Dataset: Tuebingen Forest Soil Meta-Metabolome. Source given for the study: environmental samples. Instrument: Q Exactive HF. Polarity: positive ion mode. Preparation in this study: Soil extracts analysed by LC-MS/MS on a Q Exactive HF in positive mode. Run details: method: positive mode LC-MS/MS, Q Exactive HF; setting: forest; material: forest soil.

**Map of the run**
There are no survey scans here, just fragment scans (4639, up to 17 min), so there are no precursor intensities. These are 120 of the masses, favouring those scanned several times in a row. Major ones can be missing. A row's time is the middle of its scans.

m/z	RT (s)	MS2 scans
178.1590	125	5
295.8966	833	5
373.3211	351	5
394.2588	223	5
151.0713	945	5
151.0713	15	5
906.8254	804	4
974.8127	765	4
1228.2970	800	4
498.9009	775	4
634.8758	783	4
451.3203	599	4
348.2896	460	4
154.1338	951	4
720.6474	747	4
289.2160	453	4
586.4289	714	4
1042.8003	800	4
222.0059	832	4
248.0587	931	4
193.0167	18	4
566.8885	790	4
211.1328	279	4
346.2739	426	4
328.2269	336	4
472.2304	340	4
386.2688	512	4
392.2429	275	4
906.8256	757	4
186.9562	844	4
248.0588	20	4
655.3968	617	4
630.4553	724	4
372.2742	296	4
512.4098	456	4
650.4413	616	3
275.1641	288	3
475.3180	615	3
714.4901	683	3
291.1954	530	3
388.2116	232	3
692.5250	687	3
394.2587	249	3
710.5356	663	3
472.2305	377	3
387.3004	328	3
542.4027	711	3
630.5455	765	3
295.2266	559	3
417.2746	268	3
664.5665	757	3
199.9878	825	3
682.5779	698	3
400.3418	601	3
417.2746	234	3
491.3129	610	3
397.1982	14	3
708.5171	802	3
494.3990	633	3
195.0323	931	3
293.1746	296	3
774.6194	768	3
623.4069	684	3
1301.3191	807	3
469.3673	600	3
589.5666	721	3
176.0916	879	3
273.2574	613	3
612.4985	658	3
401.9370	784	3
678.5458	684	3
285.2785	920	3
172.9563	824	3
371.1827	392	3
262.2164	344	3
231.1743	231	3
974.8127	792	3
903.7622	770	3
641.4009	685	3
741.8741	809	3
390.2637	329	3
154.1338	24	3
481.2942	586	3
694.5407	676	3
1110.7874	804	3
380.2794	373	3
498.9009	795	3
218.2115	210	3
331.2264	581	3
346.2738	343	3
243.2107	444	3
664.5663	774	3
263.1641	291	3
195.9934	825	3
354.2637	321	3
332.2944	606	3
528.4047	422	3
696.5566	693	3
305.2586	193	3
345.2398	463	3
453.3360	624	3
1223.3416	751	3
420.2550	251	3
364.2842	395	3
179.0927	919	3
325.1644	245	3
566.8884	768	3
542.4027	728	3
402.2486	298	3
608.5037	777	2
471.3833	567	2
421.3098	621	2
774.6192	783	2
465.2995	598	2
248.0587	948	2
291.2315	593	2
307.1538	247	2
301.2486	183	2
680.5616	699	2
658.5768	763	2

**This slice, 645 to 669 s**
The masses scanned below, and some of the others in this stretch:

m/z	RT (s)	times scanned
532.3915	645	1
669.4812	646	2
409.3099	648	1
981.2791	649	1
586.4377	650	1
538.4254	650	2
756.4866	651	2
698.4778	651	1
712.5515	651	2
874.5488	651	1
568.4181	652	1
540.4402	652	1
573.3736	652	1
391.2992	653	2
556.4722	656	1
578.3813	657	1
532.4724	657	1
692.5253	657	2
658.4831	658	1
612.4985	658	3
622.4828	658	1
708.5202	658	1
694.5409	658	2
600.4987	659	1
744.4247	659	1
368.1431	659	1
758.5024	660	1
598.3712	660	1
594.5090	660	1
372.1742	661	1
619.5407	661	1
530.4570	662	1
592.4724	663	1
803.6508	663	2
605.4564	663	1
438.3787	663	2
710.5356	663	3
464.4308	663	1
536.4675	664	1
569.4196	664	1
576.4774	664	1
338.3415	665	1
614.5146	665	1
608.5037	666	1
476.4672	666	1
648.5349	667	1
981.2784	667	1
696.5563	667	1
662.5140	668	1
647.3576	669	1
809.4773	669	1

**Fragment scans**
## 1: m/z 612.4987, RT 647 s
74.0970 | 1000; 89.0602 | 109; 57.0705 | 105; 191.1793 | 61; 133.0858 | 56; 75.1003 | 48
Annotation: The ion is C39H66NO4+.
Peaks: 57.0705 C4H9+; 191.1793 C14H23+

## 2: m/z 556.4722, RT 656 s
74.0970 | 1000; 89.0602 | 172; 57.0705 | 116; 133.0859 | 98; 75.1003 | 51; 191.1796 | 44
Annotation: Tentative formulas, best first: C36H62NO3+, score 0.78. If right, neutral C36H61NO3, [M+H]+. If C36H62NO3+: assigned product ions: 191.1796 C14H23+, 74.0970 C4H12N+, 57.0705 C4H9+.

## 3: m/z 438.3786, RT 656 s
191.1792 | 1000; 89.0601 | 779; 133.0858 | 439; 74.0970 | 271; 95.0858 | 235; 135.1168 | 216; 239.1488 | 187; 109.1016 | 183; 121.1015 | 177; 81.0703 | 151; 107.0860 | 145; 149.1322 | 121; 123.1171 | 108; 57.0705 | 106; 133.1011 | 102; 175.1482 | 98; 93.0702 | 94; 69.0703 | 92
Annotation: Best ion formula, uncertain: C23H52NO6+.
Peaks: 57.0705 C4H9+; 69.0703 C5H9+; 81.0703 C6H9+; 93.0702 C7H9+; 95.0858 C7H11+; 107.0860 C8H11+; 109.1016 C8H13+; 149.1322 C11H17+; 175.1482 C13H19+; 191.1792 C14H23+; 239.1488 C10H23O6+

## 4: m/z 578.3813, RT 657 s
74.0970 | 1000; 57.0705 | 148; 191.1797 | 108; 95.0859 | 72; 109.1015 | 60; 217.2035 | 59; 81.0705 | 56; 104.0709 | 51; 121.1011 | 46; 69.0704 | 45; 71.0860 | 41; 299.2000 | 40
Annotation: Tentative formulas, best first: C29H57NO8P+, score 0.58. If right, neutral C29H56NO8P, [M+H]+. If C29H57NO8P+: fragments: 191.1797 C14H23+, 109.1015 C8H13+, 104.0709 C4H10NO2+, 95.0859 C7H11+, 81.0705 C6H9+, 74.0970 C4H12N+, 71.0860 C5H11+, 69.0704 C5H9+, 57.0705 C4H9+.

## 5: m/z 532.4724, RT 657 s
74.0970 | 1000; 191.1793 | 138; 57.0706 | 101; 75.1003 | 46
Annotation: Best ion formula, uncertain: C34H62NO3+. This scan alone may not settle the call.
Peaks: 57.0706 C4H9+; 191.1793 C14H23+

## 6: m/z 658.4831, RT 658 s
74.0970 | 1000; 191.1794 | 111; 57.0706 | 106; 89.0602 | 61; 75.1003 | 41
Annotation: Tentative formulas, best first: C43H64NO4+, score 0.55. If C43H64NO4+: fragment formulas: 191.1794 C14H23+, 74.0970 C4H12N+, 57.0706 C4H9+.

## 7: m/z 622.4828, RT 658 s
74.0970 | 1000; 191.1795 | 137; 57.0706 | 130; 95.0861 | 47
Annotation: The ion is C40H64NO4+.
Peaks: 57.0706 C4H9+; 95.0861 C7H11+; 191.1795 C14H23+

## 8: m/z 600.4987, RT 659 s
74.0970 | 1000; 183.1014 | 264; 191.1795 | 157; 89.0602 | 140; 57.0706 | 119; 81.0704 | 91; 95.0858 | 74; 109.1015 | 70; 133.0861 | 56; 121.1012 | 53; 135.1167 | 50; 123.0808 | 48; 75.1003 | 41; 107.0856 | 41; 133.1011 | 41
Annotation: The ion is C38H66NO4+.
Peaks: 57.0706 C4H9+; 81.0704 C6H9+; 95.0858 C7H11+; 107.0856 C8H11+; 109.1015 C8H13+; 123.0808 C8H11O+; 183.1014 C10H15O3+; 191.1795 C14H23+

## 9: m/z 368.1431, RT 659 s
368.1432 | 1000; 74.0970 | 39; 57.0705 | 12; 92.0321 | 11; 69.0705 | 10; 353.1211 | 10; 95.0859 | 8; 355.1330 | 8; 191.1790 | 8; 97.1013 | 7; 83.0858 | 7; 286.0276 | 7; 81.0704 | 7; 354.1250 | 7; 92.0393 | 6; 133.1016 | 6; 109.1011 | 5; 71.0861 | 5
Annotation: Tentative formulas, best first: C28H18N+, score 0.69. Low-mass fragments fit 109.1011 C8H13+, 97.1013 C7H13+, 95.0859 C7H11+, 83.0858 C6H11+, 81.0704 C6H9+, 74.0970 C4H12N+, 71.0861 C5H11+.

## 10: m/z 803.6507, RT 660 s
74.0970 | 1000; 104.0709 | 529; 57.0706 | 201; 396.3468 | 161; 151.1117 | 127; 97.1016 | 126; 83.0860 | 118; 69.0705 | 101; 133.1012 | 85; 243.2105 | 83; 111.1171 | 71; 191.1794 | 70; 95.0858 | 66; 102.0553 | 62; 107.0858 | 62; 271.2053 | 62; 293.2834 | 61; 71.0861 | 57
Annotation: Low-mass fragments fit 151.1117 C10H15O+, 111.1171 C8H15+, 107.0858 C8H11+, 104.0709 C4H10NO2+, 102.0553 C4H8NO2+, 97.1016 C7H13+, 95.0858 C7H11+, 83.0860 C6H11+, 74.0970 C4H12N+, 71.0861 C5H11+.

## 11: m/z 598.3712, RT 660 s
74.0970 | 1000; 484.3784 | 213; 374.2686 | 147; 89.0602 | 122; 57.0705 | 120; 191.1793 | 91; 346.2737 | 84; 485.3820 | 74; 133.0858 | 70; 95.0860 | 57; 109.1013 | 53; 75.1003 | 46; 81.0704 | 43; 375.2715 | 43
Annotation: Tentative formulas, best first: C33H53NNaO7+, score 0.20. Low-mass fragments fit 109.1013 C8H13+, 95.0860 C7H11+, 89.0602 C4H9O2+, 74.0970 C4H12N+.

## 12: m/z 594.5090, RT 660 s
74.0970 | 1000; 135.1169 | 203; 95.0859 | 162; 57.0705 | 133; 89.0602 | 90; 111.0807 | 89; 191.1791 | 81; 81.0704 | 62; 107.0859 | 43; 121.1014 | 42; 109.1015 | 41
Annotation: Best ion formula, uncertain: C36H68NO5+. This ion alone may not settle the call.
Peaks: 57.0705 C4H9+; 74.0970 C4H12N+; 81.0704 C6H9+; 95.0859 C7H11+; 107.0859 C8H11+; 109.1015 C8H13+; 111.0807 C7H11O+; 191.1791 C14H23+

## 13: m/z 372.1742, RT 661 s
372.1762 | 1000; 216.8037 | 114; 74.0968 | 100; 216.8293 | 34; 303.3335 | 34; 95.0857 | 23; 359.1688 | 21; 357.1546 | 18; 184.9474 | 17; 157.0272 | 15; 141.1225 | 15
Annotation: Low-mass fragments fit 95.0857 C7H11+, 74.0968 C4H12N+.

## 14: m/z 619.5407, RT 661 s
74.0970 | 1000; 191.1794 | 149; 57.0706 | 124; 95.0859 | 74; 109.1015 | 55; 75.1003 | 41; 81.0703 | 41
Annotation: Tentative formulas, best first: C38H71N2O4+, score 0.58. If C38H71N2O4+: fragments: 191.1794 C14H23+, 109.1015 C8H13+, 95.0859 C7H11+, 81.0703 C6H9+, 74.0970 C4H12N+, 57.0706 C4H9+.

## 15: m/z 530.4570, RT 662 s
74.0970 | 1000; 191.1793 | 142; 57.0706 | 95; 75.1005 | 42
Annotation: The ion is C34H60NO3+.
Peaks: 57.0706 C4H9+; 191.1793 C14H23+

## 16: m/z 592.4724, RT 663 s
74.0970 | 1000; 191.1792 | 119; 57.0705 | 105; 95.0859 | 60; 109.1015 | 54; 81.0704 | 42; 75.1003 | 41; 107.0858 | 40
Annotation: Tentative formulas, best first: C39H62NO3+, score 0.77. If C39H62NO3+: fragments: 191.1792 C14H23+, 109.1015 C8H13+, 107.0858 C8H11+, 95.0859 C7H11+, 81.0704 C6H9+, 74.0970 C4H12N+, 57.0705 C4H9+.

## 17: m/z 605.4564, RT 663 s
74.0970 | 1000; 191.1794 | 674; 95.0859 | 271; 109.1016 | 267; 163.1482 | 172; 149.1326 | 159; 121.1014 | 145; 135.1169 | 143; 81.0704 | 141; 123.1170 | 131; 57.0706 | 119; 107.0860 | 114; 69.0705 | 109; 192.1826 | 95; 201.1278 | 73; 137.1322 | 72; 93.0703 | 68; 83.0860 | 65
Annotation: The ion is C40H61O4+.
Peaks: 57.0706 C4H9+; 69.0705 C5H9+; 81.0704 C6H9+; 83.0860 C6H11+; 93.0703 C7H9+; 95.0859 C7H11+; 107.0860 C8H11+; 109.1016 C8H13+; 137.1322 C10H17+; 149.1326 C11H17+; 163.1482 C12H19+; 191.1794 C14H23+; 201.1278 C14H17O+

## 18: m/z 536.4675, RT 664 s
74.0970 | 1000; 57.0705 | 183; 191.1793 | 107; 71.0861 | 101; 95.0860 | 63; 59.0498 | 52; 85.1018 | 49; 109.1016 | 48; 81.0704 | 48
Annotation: Tentative formulas, best first: C33H62NO4+, score 0.74. If C33H62NO4+: assigned ions: 191.1793 C14H23+, 109.1016 C8H13+, 95.0860 C7H11+, 85.1018 C6H13+, 81.0704 C6H9+, 74.0970 C4H12N+, 71.0861 C5H11+, 59.0498 C3H7O+, 57.0705 C4H9+.

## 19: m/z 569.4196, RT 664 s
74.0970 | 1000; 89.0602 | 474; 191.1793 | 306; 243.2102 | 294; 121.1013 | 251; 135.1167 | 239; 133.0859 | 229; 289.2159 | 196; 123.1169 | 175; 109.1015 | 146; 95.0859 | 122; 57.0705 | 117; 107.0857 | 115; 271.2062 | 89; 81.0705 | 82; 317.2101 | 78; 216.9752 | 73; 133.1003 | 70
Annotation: Ion C36H57O5+, likely [M+H]+ of C36H56O5; structure open. This scan alone may not settle the call.
Peaks: 57.0705 C4H9+; 81.0705 C6H9+; 95.0859 C7H11+; 107.0857 C8H11+; 109.1015 C8H13+; 191.1793 C14H23+; 243.2102 C18H27+; 271.2062 C19H27O+; 289.2159 C19H29O2+

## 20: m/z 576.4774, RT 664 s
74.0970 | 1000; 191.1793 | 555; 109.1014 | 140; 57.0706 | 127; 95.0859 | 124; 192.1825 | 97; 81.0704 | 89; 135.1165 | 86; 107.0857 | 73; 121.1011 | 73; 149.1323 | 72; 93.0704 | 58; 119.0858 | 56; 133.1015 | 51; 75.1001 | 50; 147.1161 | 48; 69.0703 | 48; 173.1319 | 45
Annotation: Tentative formulas, best first: C39H62NO2+, score 0.88. If C39H62NO2+: fragment formulas: 191.1793 C14H23+, 149.1323 C11H17+, 119.0858 C9H11+, 109.1014 C8H13+, 107.0857 C8H11+, 95.0859 C7H11+, 93.0704 C7H9+, 81.0704 C6H9+, 74.0970 C4H12N+, 69.0703 C5H9+, 57.0706 C4H9+.

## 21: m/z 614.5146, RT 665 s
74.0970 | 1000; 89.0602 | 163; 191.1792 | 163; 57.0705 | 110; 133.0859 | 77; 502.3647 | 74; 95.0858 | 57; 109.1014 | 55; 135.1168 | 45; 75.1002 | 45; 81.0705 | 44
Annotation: The ion is C39H68NO4+.
Peaks: 57.0705 C4H9+; 81.0705 C6H9+; 95.0858 C7H11+; 109.1014 C8H13+; 191.1792 C14H23+

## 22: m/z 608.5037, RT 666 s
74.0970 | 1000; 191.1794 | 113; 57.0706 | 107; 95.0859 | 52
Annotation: The ion is C40H66NO3+.
Peaks: 57.0706 C4H9+; 95.0859 C7H11+; 191.1794 C14H23+

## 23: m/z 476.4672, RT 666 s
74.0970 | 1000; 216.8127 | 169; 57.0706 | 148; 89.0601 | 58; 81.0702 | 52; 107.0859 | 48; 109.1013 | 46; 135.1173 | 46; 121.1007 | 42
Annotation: Low-mass fragments fit 89.0601 C4H9O2+, 81.0702 C6H9+, 74.0970 C4H12N+.

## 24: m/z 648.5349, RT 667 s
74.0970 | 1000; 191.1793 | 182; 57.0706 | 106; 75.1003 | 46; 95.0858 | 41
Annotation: Tentative formulas, best first: C43H70NO3+, score 0.61. If C43H70NO3+: assigned product ions: 191.1793 C14H23+, 95.0858 C7H11+, 74.0970 C4H12N+, 57.0706 C4H9+.

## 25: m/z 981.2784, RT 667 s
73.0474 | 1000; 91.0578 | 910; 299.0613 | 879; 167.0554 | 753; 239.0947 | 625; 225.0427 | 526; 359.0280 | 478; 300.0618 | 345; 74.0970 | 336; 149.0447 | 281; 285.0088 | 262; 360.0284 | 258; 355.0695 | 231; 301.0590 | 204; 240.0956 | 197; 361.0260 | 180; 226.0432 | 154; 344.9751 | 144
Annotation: Likely siloxane background ion.

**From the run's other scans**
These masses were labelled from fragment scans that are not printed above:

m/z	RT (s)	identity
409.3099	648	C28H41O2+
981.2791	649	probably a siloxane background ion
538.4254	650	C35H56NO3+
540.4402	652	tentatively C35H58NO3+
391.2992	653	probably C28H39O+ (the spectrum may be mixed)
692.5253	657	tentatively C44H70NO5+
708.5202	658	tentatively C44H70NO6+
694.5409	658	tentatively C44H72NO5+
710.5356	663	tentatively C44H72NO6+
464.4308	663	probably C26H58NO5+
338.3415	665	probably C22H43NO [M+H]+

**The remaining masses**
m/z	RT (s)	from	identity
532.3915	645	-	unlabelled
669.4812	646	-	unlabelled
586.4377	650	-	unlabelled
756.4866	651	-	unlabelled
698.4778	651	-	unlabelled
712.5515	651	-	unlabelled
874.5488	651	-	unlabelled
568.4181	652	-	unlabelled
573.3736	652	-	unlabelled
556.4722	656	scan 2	unlabelled
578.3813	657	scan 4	unlabelled
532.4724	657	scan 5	tentatively C34H62NO3+
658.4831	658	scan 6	unlabelled
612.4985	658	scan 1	C39H66NO4+
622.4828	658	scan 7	C40H64NO4+
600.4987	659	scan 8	C38H66NO4+
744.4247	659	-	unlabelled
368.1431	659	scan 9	unlabelled
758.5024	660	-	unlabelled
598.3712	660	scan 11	unlabelled
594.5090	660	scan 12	tentatively C36H68NO5+
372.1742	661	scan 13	unlabelled
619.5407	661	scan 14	unlabelled
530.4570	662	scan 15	C34H60NO3+
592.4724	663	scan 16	unlabelled
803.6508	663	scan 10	unlabelled
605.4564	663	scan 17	C40H61O4+
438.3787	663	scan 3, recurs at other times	tentatively C23H52NO6+ (perhaps background, or a peak's tail)
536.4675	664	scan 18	unlabelled
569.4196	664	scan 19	probably C36H56O5 [M+H]+
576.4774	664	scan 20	unlabelled
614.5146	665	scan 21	C39H68NO4+
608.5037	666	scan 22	C40H66NO3+
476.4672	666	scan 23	unlabelled
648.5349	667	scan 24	unlabelled
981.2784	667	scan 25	probably a siloxane background ion
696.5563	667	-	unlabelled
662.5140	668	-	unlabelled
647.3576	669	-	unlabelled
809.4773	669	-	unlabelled